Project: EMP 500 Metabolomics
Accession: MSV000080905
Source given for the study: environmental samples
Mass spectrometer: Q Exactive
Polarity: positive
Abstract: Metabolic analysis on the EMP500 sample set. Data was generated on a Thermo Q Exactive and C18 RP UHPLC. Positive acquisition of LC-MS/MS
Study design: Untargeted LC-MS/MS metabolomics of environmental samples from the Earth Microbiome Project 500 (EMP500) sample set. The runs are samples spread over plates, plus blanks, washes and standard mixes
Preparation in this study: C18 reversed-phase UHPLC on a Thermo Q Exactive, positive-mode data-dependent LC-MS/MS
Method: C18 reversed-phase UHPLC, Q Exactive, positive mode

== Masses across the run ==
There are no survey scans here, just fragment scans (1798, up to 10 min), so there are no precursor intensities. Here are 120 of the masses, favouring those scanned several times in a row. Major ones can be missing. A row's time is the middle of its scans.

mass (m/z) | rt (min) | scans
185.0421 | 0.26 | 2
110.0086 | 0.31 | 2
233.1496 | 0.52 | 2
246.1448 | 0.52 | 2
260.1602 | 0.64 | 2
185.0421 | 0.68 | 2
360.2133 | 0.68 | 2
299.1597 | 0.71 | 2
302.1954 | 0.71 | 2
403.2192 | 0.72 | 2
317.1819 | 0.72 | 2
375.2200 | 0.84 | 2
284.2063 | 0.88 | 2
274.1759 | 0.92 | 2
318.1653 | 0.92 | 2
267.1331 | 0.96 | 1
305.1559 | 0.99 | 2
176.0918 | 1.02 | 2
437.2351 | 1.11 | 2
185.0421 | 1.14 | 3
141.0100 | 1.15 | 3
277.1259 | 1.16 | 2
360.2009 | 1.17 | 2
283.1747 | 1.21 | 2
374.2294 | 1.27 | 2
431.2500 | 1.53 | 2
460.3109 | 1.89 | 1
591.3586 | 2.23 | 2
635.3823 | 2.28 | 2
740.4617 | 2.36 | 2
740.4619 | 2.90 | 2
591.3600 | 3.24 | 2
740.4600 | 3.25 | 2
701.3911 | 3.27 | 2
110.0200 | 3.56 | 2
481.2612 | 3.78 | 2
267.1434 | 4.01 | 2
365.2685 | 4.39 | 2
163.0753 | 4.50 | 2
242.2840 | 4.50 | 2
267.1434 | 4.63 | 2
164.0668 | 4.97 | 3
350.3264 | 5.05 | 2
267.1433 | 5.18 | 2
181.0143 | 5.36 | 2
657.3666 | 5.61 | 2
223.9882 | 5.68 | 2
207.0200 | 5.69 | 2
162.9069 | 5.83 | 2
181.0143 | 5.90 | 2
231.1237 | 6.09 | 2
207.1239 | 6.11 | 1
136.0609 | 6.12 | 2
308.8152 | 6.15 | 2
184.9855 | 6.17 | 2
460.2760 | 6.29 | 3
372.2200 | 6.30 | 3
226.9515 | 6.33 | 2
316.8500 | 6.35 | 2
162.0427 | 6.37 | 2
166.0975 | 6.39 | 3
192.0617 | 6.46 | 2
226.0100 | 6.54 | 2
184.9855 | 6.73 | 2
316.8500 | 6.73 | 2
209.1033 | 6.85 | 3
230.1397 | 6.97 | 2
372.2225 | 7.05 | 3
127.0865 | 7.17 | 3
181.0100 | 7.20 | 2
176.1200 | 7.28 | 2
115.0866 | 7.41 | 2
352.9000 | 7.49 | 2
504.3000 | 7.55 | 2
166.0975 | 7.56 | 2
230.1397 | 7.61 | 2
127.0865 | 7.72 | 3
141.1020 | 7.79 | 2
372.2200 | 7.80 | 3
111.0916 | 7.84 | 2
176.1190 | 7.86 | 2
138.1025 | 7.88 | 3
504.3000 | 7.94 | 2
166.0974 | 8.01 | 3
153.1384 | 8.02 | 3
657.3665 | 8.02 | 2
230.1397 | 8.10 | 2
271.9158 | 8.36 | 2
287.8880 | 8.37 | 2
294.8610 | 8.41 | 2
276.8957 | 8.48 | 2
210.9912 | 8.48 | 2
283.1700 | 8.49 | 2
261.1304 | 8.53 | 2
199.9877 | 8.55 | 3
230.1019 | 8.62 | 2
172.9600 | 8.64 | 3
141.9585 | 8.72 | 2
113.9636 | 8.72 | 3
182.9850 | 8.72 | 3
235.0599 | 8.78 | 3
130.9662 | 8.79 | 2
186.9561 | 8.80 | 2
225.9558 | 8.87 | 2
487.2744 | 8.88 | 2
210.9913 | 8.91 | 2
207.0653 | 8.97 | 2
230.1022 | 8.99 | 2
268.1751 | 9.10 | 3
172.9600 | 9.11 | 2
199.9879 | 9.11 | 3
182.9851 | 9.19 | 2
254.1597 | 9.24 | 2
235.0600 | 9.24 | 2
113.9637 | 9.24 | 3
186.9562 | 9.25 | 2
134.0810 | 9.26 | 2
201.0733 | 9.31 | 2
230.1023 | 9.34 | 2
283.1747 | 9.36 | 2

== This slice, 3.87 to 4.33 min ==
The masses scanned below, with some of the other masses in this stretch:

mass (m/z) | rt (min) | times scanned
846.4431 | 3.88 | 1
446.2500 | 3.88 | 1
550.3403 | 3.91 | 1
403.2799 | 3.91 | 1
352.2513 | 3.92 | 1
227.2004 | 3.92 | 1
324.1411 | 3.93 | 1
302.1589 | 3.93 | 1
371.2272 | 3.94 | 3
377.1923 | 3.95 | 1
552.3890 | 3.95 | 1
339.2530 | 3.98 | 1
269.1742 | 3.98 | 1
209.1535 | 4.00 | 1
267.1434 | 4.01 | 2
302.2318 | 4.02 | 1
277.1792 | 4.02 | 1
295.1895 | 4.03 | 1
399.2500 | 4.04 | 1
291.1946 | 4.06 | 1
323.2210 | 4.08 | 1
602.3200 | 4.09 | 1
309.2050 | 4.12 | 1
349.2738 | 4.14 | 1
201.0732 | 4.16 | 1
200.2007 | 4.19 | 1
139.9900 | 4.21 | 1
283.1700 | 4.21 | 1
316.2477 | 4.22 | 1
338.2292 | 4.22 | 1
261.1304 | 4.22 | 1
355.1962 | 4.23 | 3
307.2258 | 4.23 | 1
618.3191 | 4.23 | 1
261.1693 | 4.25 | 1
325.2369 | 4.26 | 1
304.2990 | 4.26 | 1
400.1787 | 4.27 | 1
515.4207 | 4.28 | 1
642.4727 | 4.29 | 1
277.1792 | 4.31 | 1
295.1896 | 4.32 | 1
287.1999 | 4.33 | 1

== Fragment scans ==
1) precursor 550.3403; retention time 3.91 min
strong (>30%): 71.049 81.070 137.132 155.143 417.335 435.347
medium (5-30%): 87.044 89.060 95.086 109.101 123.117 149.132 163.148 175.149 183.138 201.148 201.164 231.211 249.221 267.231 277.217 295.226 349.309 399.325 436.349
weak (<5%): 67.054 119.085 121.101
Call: Likely formula C27H48O8S ([M+NH4]+, ion C27H52NO8S+).
Peak formulas, by exact mass:
349.309 C23H41O2+
295.226 C18H31O3+
277.217 C18H29O2+
267.231 C17H31O2+
249.221 C17H29O+
231.211 C17H27+
201.164 C15H21+
201.148 C11H21O3+
183.138 C11H19O2+
175.149 C13H19+
163.148 C12H19+
155.143 C10H19O+
149.132 C11H17+
137.132 C10H17+
123.117 C9H15+
121.101 C9H13+
119.085 C9H11+
109.101 C8H13+
95.086 C7H11+
87.044 C4H7O2+
81.070 C6H9+
71.049 C4H7O+
67.054 C5H7+

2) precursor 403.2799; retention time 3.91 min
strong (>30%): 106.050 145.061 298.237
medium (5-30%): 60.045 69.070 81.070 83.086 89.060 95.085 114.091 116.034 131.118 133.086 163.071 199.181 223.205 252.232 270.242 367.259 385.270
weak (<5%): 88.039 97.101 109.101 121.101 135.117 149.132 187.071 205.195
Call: Likely formula C20H38N2O6 ([M+H]+, ion C20H39N2O6+). Class: Carboxylic acids and derivatives.
Peak formulas, by exact mass:
385.270 C20H37N2O5+ (H2O lost)
367.259 C20H35N2O4+ (2 H2O lost)
298.237 C17H32NO3+
270.242 C16H32NO2+
252.232 C16H30NO+
223.205 C15H27O+
205.195 C15H25+
199.181 C11H23N2O+
187.071 C7H11N2O4+
163.071 C5H11N2O4+
149.132 C11H17+
145.061 C5H9N2O3+
131.118 C6H15N2O+
116.034 C4H6NO3+
114.091 C6H12NO+
109.101 C8H13+
106.050 C3H8NO3+
97.101 C7H13+
95.085 C7H11+
89.060 C4H9O2+
83.086 C6H11+
81.070 C6H9+
69.070 C5H9+
60.045 C2H6NO+
Structure candidates for C20H38N2O6 [M+H]+, most likely first:
CC(C)CCCCCCCCCC(O)CC(=O)NCC(=O)NC(CO)C(=O)O (in silico) 12%
CCCCCCCCCCCCC(O)CC(=O)NCC(=O)NC(CO)C(=O)O (in silico) 6%
none of these 82%

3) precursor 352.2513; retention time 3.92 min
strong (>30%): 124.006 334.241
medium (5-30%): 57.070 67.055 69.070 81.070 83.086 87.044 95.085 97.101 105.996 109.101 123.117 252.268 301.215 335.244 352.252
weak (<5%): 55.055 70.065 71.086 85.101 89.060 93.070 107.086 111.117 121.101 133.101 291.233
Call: Likely formula C17H37NO4S ([M+H]+, ion C17H38NO4S+). Class: Organic sulfonic acids and derivatives.
Peak formulas, by exact mass:
352.252 C17H38NO4S+ (precursor)
334.241 C17H36NO3S+ (H2O lost)
252.268 C17H34N+
124.006 C2H6NO3S+
123.117 C9H15+
109.101 C8H13+
105.996 C2H4NO2S+
97.101 C7H13+
95.085 C7H11+
87.044 C4H7O2+
83.086 C6H11+
81.070 C6H9+
71.086 C5H11+
69.070 C5H9+
67.055 C5H7+
57.070 C4H9+
55.055 C4H7+

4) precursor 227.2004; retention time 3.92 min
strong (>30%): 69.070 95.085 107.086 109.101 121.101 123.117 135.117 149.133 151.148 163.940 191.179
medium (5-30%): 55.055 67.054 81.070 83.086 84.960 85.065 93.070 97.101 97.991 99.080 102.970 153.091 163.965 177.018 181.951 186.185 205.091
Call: Likely formula C14H26O2 ([M+H]+, ion C14H27O2+).
Peak formulas, by exact mass:
191.179 C14H23+ (2 H2O lost)
151.148 C11H19+ (C3H8O2 lost)
149.133 C11H17+
123.117 C9H15+
121.101 C9H13+
109.101 C8H13+
107.086 C8H11+
99.080 C6H11O+
97.101 C7H13+
95.085 C7H11+
93.070 C7H9+
85.065 C5H9O+
83.086 C6H11+
81.070 C6H9+
69.070 C5H9+
67.054 C5H7+
55.055 C4H7+

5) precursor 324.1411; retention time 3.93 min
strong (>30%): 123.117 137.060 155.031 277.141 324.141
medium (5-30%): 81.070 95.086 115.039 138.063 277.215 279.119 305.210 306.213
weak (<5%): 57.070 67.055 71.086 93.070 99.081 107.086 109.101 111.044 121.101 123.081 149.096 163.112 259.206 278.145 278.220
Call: Likely formula C14H23NO6 ([M+Na]+, ion C14H23NNaO6+).
Peak formulas, by exact mass:
324.141 C14H23NNaO6+ (precursor)
279.119 C13H20NaO5+ (CH3NO lost)
155.031 C5H8NaO4+
137.060 C8H9O2+
123.117 C9H15+
115.039 C5H7O3+
111.044 C6H7O2+
109.101 C8H13+
95.086 C7H11+
81.070 C6H9+

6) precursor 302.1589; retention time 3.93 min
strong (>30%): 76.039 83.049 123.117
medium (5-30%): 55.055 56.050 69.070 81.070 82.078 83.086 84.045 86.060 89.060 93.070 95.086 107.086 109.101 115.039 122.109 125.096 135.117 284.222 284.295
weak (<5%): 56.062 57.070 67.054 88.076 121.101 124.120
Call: Appears at about the same time as scan 5, and together they fit one molecule, C14H23NO6, as [M+Na]+ there and [M+H]+ here. The ion is then C14H24NO6+.
Peak formulas, by exact mass:
135.117 C10H15+
125.096 C8H13O+
123.117 C9H15+
121.101 C9H13+
115.039 C5H7O3+
109.101 C8H13+
107.086 C8H11+
95.086 C7H11+
93.070 C7H9+
89.060 C4H9O2+
88.076 C4H10NO+
86.060 C4H8NO+
84.045 C4H6NO+
83.086 C6H11+
83.049 C5H7O+
81.070 C6H9+
76.039 C2H6NO2+
69.070 C5H9+
67.054 C5H7+
57.070 C4H9+
56.050 C3H6N+
55.055 C4H7+

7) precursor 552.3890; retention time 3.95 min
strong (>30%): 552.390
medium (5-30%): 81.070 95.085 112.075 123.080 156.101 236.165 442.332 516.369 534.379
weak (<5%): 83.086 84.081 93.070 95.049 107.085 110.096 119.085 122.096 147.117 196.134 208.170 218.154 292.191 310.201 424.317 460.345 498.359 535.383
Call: Composition C31H54NO7+; not identified further.
Peak formulas, by exact mass:
552.390 C31H54NO7+ (precursor)
534.379 C31H52NO6+ (H2O lost)
516.369 C31H50NO5+ (2 H2O lost)
498.359 C31H48NO4+ (3 H2O lost)
442.332 C28H44NO3+
310.201 C17H28NO4+
292.191 C17H26NO3+
236.165 C14H22NO2+
218.154 C14H20NO+
208.170 C13H22NO+
156.101 C8H14NO2+
147.117 C11H15+
123.080 C8H11O+
122.096 C8H12N+
119.085 C9H11+
112.075 C6H10NO+
110.096 C7H12N+
107.085 C8H11+
95.085 C7H11+
95.049 C6H7O+
93.070 C7H9+
84.081 C5H10N+
83.086 C6H11+
81.070 C6H9+

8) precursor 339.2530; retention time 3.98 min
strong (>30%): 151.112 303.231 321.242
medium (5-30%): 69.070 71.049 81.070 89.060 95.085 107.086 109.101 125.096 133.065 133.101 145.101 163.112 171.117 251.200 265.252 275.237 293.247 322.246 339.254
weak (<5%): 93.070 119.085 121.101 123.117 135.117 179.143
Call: Likely formula C20H34O4 ([M+H]+, ion C20H35O4+).
Peak formulas, by exact mass:
339.254 C20H35O4+ (precursor)
321.242 C20H33O3+ (H2O lost)
303.231 C20H31O2+ (2 H2O lost)
293.247 C19H33O2+ (CH2O2 lost)
275.237 C19H31O+ (CH2O2 + H2O lost)
265.252 C18H33O+ (C2H2O3 lost)
251.200 C16H27O2+ (C4H8O2 lost)
179.143 C12H19O+
171.117 C13H15+
163.112 C11H15O+
151.112 C10H15O+
145.101 C11H13+
135.117 C10H15+
133.065 C9H9O+
125.096 C8H13O+
123.117 C9H15+
121.101 C9H13+
119.085 C9H11+
109.101 C8H13+
107.086 C8H11+
95.085 C7H11+
93.070 C7H9+
81.070 C6H9+
71.049 C4H7O+
69.070 C5H9+

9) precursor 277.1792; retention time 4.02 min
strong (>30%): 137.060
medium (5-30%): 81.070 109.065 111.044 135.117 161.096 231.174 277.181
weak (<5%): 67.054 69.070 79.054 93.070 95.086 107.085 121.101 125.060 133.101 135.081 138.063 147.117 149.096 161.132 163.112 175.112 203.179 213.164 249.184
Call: Composition C17H25O3+; not identified further.
Peak formulas, by exact mass:
277.181 C17H25O3+ (precursor)
249.184 C16H25O2+ (CO lost)
231.174 C16H23O+ (CH2O2 lost)
203.179 C15H23+ (C2H2O3 lost)
175.112 C12H15O+
161.096 C11H13O+
147.117 C11H15+
137.060 C8H9O2+
135.117 C10H15+
121.101 C9H13+
111.044 C6H7O2+
109.065 C7H9O+
81.070 C6H9+

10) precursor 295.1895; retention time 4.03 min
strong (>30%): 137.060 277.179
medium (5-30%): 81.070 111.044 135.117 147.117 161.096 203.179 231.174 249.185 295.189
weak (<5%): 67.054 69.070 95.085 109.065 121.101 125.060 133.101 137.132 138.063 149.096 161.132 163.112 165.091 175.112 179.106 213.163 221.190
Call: Composition C17H27O4+; not identified further.
Peak formulas, by exact mass:
295.189 C17H27O4+ (precursor)
277.179 C17H25O3+ (H2O lost)
249.185 C16H25O2+ (CH2O2 lost)
231.174 C16H23O+ (CH2O2 + H2O lost)
203.179 C15H23+ (C2H4O4 lost)
175.112 C12H15O+
161.096 C11H13O+
149.096 C10H13O+
147.117 C11H15+
137.060 C8H9O2+
135.117 C10H15+
111.044 C6H7O2+
109.065 C7H9O+
95.085 C7H11+
81.070 C6H9+

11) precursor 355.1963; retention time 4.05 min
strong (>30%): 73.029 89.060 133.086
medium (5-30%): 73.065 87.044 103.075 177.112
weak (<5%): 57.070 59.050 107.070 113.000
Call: Likely formula C15H30O9 ([M+H]+, ion C15H31O9+).
Peak formulas, by exact mass:
177.112 C8H17O4+
103.075 C5H11O2+
89.060 C4H9O2+
87.044 C4H7O2+
73.065 C4H9O+
73.029 C3H5O2+
Structure candidates for C15H30O9 [M+H]+, most likely first:
O=COCCOCCOCCOCCOCCOCCOCCO (in silico) 22%
none of these 78%

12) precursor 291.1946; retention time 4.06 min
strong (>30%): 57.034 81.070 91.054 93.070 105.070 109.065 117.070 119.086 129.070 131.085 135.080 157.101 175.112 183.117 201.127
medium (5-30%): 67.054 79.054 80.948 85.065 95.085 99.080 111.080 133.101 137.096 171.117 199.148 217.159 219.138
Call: Composition C18H27O3+; not identified further.
Peak formulas, by exact mass:
219.138 C14H19O2+ (C4H8O lost)
217.159 C15H21O+ (C3H6O2 lost)
201.127 C14H17O+ (C4H10O2 lost)
199.148 C15H19+ (C3H8O3 lost)
175.112 C12H15O+
171.117 C13H15+
157.101 C12H13+
137.096 C9H13O+
135.080 C9H11O+
131.085 C10H11+
129.070 C10H9+
119.086 C9H11+
117.070 C9H9+
111.080 C7H11O+
109.065 C7H9O+
105.070 C8H9+
99.080 C6H11O+
95.085 C7H11+
93.070 C7H9+
91.054 C7H7+
85.065 C5H9O+
81.070 C6H9+
79.054 C6H7+
67.054 C5H7+
57.034 C3H5O+

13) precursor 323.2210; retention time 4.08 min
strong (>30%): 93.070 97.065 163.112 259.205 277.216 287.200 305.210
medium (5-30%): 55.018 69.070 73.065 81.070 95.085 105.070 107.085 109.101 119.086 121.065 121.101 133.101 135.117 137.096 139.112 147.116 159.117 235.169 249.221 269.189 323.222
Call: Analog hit: FA 18:2;O3 | [M+H-2H2O]+ | delta +30.0106 | +CH2O. That gives C19H31O4+. The scaffold is a hypothesis.
Peak formulas, by exact mass:
323.222 C19H31O4+ (precursor)
305.210 C19H29O3+ (H2O lost)
287.200 C19H27O2+ (2 H2O lost)
277.216 C18H29O2+ (CH2O2 lost)
269.189 C19H25O+ (3 H2O lost)
259.205 C18H27O+ (CH2O2 + H2O lost)
163.112 C11H15O+
159.117 C12H15+
147.116 C11H15+
139.112 C9H15O+
137.096 C9H13O+
135.117 C10H15+
121.101 C9H13+
121.065 C8H9O+
119.086 C9H11+
109.101 C8H13+
107.085 C8H11+
105.070 C8H9+
97.065 C6H9O+
95.085 C7H11+
93.070 C7H9+
81.070 C6H9+
69.070 C5H9+
55.018 C3H3O+

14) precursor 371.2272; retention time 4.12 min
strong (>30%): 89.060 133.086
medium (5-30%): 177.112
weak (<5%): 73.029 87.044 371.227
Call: Composition C16H35O9+; not identified further. Class: Organooxygen compounds.
Peak formulas, by exact mass:
371.227 C16H35O9+ (precursor)
177.112 C8H17O4+
89.060 C4H9O2+
87.044 C4H7O2+

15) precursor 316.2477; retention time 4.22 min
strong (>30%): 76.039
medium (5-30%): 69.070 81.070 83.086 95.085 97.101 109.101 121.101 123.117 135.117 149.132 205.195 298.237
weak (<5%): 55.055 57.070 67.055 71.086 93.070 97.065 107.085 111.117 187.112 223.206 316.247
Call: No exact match. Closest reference: 3-hydroxytetradecanoyl glycine, CCCCCCCCCCCC(O)CC(=O)NCC(=O)O ([M+H]+ 302.2326), shifted by +14.0157 (+CH2). So [M+H]+ of C17H33NO4. Likely change: one more CH2 (methylated form or homolog).
Peak formulas, by exact mass:
316.247 C17H34NO4+ (precursor)
298.237 C17H32NO3+ (H2O lost)
223.206 C15H27O+ (C2H7NO3 lost)
205.195 C15H25+
149.132 C11H17+
135.117 C10H15+
123.117 C9H15+
121.101 C9H13+
111.117 C8H15+
109.101 C8H13+
107.085 C8H11+
97.101 C7H13+
97.065 C6H9O+
95.085 C7H11+
93.070 C7H9+
83.086 C6H11+
81.070 C6H9+
76.039 C2H6NO2+
71.086 C5H11+
69.070 C5H9+
67.055 C5H7+
57.070 C4H9+
55.055 C4H7+

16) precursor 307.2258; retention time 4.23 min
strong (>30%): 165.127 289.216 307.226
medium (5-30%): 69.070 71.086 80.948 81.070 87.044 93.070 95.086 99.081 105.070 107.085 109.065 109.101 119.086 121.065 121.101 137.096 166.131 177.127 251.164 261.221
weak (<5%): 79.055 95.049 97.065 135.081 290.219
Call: Composition C19H31O3+; not identified further.
Peak formulas, by exact mass:
307.226 C19H31O3+ (precursor)
289.216 C19H29O2+ (H2O lost)
261.221 C18H29O+ (CH2O2 lost)
251.164 C15H23O3+ (C4H8 lost)
177.127 C12H17O+
165.127 C11H17O+
137.096 C9H13O+
135.081 C9H11O+
121.101 C9H13+
121.065 C8H9O+
119.086 C9H11+
109.101 C8H13+
109.065 C7H9O+
107.085 C8H11+
105.070 C8H9+
99.081 C6H11O+
97.065 C6H9O+
95.086 C7H11+
95.049 C6H7O+
93.070 C7H9+
87.044 C4H7O2+
81.070 C6H9+
79.055 C6H7+
71.086 C5H11+
69.070 C5H9+

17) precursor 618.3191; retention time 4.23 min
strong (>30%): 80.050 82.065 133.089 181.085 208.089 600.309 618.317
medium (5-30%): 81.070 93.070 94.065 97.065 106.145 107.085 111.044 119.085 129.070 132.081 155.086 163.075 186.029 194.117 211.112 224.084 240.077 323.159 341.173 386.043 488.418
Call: Candidate ion formulas, none certain: C33H49NO8P+ 0.66; C40H44NO5+ 0.25. The first would be C33H48NO8P as [M+H]+. Under C33H49NO8P+: fragment formulas: 600.309 C33H47NO7P+, 341.173 C14H30O7P+, 211.112 C15H15O+, 194.117 C11H16NO2+, 181.085 C10H13O3+, 163.075 C10H11O2+, 155.086 C12H11+, 132.081 C9H10N+, 129.070 C10H9+, 119.085 C9H11+, 111.044 C6H7O2+, 107.085 C8H11+, 97.065 C6H9O+, 94.065 C6H8N+, 93.070 C7H9+, 82.065 C5H8N+, 81.070 C6H9+, 80.050 C5H6N+. Precursor loses H2O to 600.309.

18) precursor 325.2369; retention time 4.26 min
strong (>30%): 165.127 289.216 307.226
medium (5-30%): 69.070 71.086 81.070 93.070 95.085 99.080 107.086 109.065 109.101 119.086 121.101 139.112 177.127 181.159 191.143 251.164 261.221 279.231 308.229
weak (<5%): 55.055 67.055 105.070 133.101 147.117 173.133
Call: Level 3: related to FA 18:2;O, with +CO (+27.9949 Da). Likely C19H32O4, observed as [M+H]+. The link is tentative.
Peak formulas, by exact mass:
307.226 C19H31O3+ (H2O lost)
289.216 C19H29O2+ (2 H2O lost)
279.231 C18H31O2+ (CH2O2 lost)
261.221 C18H29O+ (CH2O2 + H2O lost)
251.164 C15H23O3+ (C4H10O lost)
191.143 C13H19O+
181.159 C12H21O+
177.127 C12H17O+
173.133 C13H17+
165.127 C11H17O+
147.117 C11H15+
139.112 C9H15O+
121.101 C9H13+
119.086 C9H11+
109.101 C8H13+
109.065 C7H9O+
107.086 C8H11+
105.070 C8H9+
99.080 C6H11O+
95.085 C7H11+
93.070 C7H9+
81.070 C6H9+

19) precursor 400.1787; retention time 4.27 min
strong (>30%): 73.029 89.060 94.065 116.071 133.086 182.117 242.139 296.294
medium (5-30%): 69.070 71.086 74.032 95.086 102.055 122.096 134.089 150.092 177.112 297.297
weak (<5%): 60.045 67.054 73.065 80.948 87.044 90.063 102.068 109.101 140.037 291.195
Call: Candidate ion formulas, none certain: C19H30NO6S+ 0.61. The first would be C19H29NO6S as [M+H]+. Under C19H30NO6S+: assigned product ions: 291.195 C18H27O3+, 242.139 C12H20NO4+, 182.117 C10H16NO2+, 177.112 C8H17O4+, 150.092 C9H12NO+, 122.096 C8H12N+, 116.071 C5H10NO2+, 102.055 C4H8NO2+, 95.086 C7H11+, 94.065 C6H8N+, 89.060 C4H9O2+, 73.029 C3H5O2+, 71.086 C5H11+, 69.070 C5H9+.

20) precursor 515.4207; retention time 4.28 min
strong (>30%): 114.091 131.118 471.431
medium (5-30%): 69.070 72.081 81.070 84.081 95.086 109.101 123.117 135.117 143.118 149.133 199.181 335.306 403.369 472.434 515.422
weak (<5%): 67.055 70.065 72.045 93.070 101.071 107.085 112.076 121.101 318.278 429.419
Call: Likely formula C32H54N2O3 ([M+H]+, ion C32H55N2O3+).
Peak formulas, by exact mass:
515.422 C32H55N2O3+ (precursor)
471.431 C31H55N2O+ (CO2 lost)
403.369 C26H47N2O+
335.306 C21H39N2O+
199.181 C11H23N2O+
149.133 C11H17+
143.118 C7H15N2O+
135.117 C10H15+
131.118 C6H15N2O+
123.117 C9H15+
114.091 C6H12NO+
109.101 C8H13+
107.085 C8H11+
95.086 C7H11+
93.070 C7H9+
84.081 C5H10N+
81.070 C6H9+
72.081 C4H10N+
69.070 C5H9+

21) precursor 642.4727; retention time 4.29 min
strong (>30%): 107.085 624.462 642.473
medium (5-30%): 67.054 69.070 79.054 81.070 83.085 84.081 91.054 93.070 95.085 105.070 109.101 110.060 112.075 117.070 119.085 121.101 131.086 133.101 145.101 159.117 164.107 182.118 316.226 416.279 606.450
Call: Composition C39H64NO6+; not identified further.
Peak formulas, by exact mass:
642.473 C39H64NO6+ (precursor)
624.462 C39H62NO5+ (H2O lost)
606.450 C39H60NO4+ (2 H2O lost)
416.279 C25H38NO4+
316.226 C20H30NO2+
182.118 C10H16NO2+
164.107 C10H14NO+
159.117 C12H15+
145.101 C11H13+
131.086 C10H11+
121.101 C9H13+
119.085 C9H11+
117.070 C9H9+
112.075 C6H10NO+
110.060 C6H8NO+
109.101 C8H13+
107.085 C8H11+
105.070 C8H9+
95.085 C7H11+
93.070 C7H9+
91.054 C7H7+
84.081 C5H10N+
83.085 C6H11+
81.070 C6H9+
79.054 C6H7+
69.070 C5H9+
67.054 C5H7+

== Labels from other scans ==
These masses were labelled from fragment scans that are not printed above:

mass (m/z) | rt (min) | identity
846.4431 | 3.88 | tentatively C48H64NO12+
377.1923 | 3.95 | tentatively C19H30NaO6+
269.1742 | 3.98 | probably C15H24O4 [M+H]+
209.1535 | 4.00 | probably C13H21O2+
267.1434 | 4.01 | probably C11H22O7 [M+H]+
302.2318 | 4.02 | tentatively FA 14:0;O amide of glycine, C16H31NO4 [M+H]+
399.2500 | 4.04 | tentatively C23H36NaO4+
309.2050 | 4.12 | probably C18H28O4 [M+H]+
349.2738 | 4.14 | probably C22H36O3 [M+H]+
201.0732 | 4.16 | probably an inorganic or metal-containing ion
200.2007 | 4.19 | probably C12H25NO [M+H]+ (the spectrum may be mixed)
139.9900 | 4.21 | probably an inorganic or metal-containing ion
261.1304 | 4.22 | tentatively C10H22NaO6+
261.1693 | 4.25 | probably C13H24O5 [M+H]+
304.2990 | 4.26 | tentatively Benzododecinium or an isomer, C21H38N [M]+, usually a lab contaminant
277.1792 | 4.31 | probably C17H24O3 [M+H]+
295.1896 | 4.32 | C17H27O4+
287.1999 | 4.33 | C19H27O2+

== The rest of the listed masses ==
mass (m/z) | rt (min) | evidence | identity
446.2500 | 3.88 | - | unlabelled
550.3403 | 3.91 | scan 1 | probably C27H48O8S [M+NH4]+
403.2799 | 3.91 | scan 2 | probably C20H38N2O6 [M+H]+
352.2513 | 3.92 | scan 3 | probably C17H37NO4S [M+H]+
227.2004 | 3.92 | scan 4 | probably C14H26O2 [M+H]+
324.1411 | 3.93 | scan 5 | probably C14H23NO6 [M+Na]+
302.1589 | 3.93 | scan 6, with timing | probably [M+H]+ of the molecule that gives 324.1411 (C14H23NO6)
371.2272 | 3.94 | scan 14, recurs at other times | C16H35O9+ (perhaps background, or a peak's tail)
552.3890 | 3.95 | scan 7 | C31H54NO7+
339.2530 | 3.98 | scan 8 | probably C20H34O4 [M+H]+
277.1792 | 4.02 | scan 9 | C17H25O3+
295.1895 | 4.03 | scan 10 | C17H27O4+
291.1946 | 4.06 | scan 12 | C18H27O3+
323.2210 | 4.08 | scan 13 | C19H31O4+
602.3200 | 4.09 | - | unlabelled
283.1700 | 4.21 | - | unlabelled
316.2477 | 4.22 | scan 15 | probably C17H33NO4 [M+H]+
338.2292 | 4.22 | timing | probably [M+Na]+ of the molecule that gives 316.2477 (C17H33NO4)
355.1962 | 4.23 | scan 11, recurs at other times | probably C15H30O9 [M+H]+ (perhaps background, or a peak's tail)
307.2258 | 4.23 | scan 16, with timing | probably [M+H-H2O]+ of the molecule that gives 325.2369 (C19H32O4)
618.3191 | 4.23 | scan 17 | unlabelled
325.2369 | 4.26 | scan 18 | probably C19H32O4 [M+H]+
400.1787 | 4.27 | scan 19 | unlabelled
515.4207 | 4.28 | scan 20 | probably C32H54N2O3 [M+H]+
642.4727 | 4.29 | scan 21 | C39H64NO6+

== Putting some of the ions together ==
- At 3.93 min, 2 masses probably come from one molecule, C14H23NO6: 324.1411 [M+Na]+ and 302.1589 [M+H]+.
- At 4.22 min, 2 masses probably come from one molecule, C17H33NO4: 316.2477 [M+H]+ and 338.2292 [M+Na]+.
- At 4.26 min, 2 masses probably come from one molecule, C19H32O4: 325.2369 [M+H]+ and 307.2258 [M+H-H2O]+.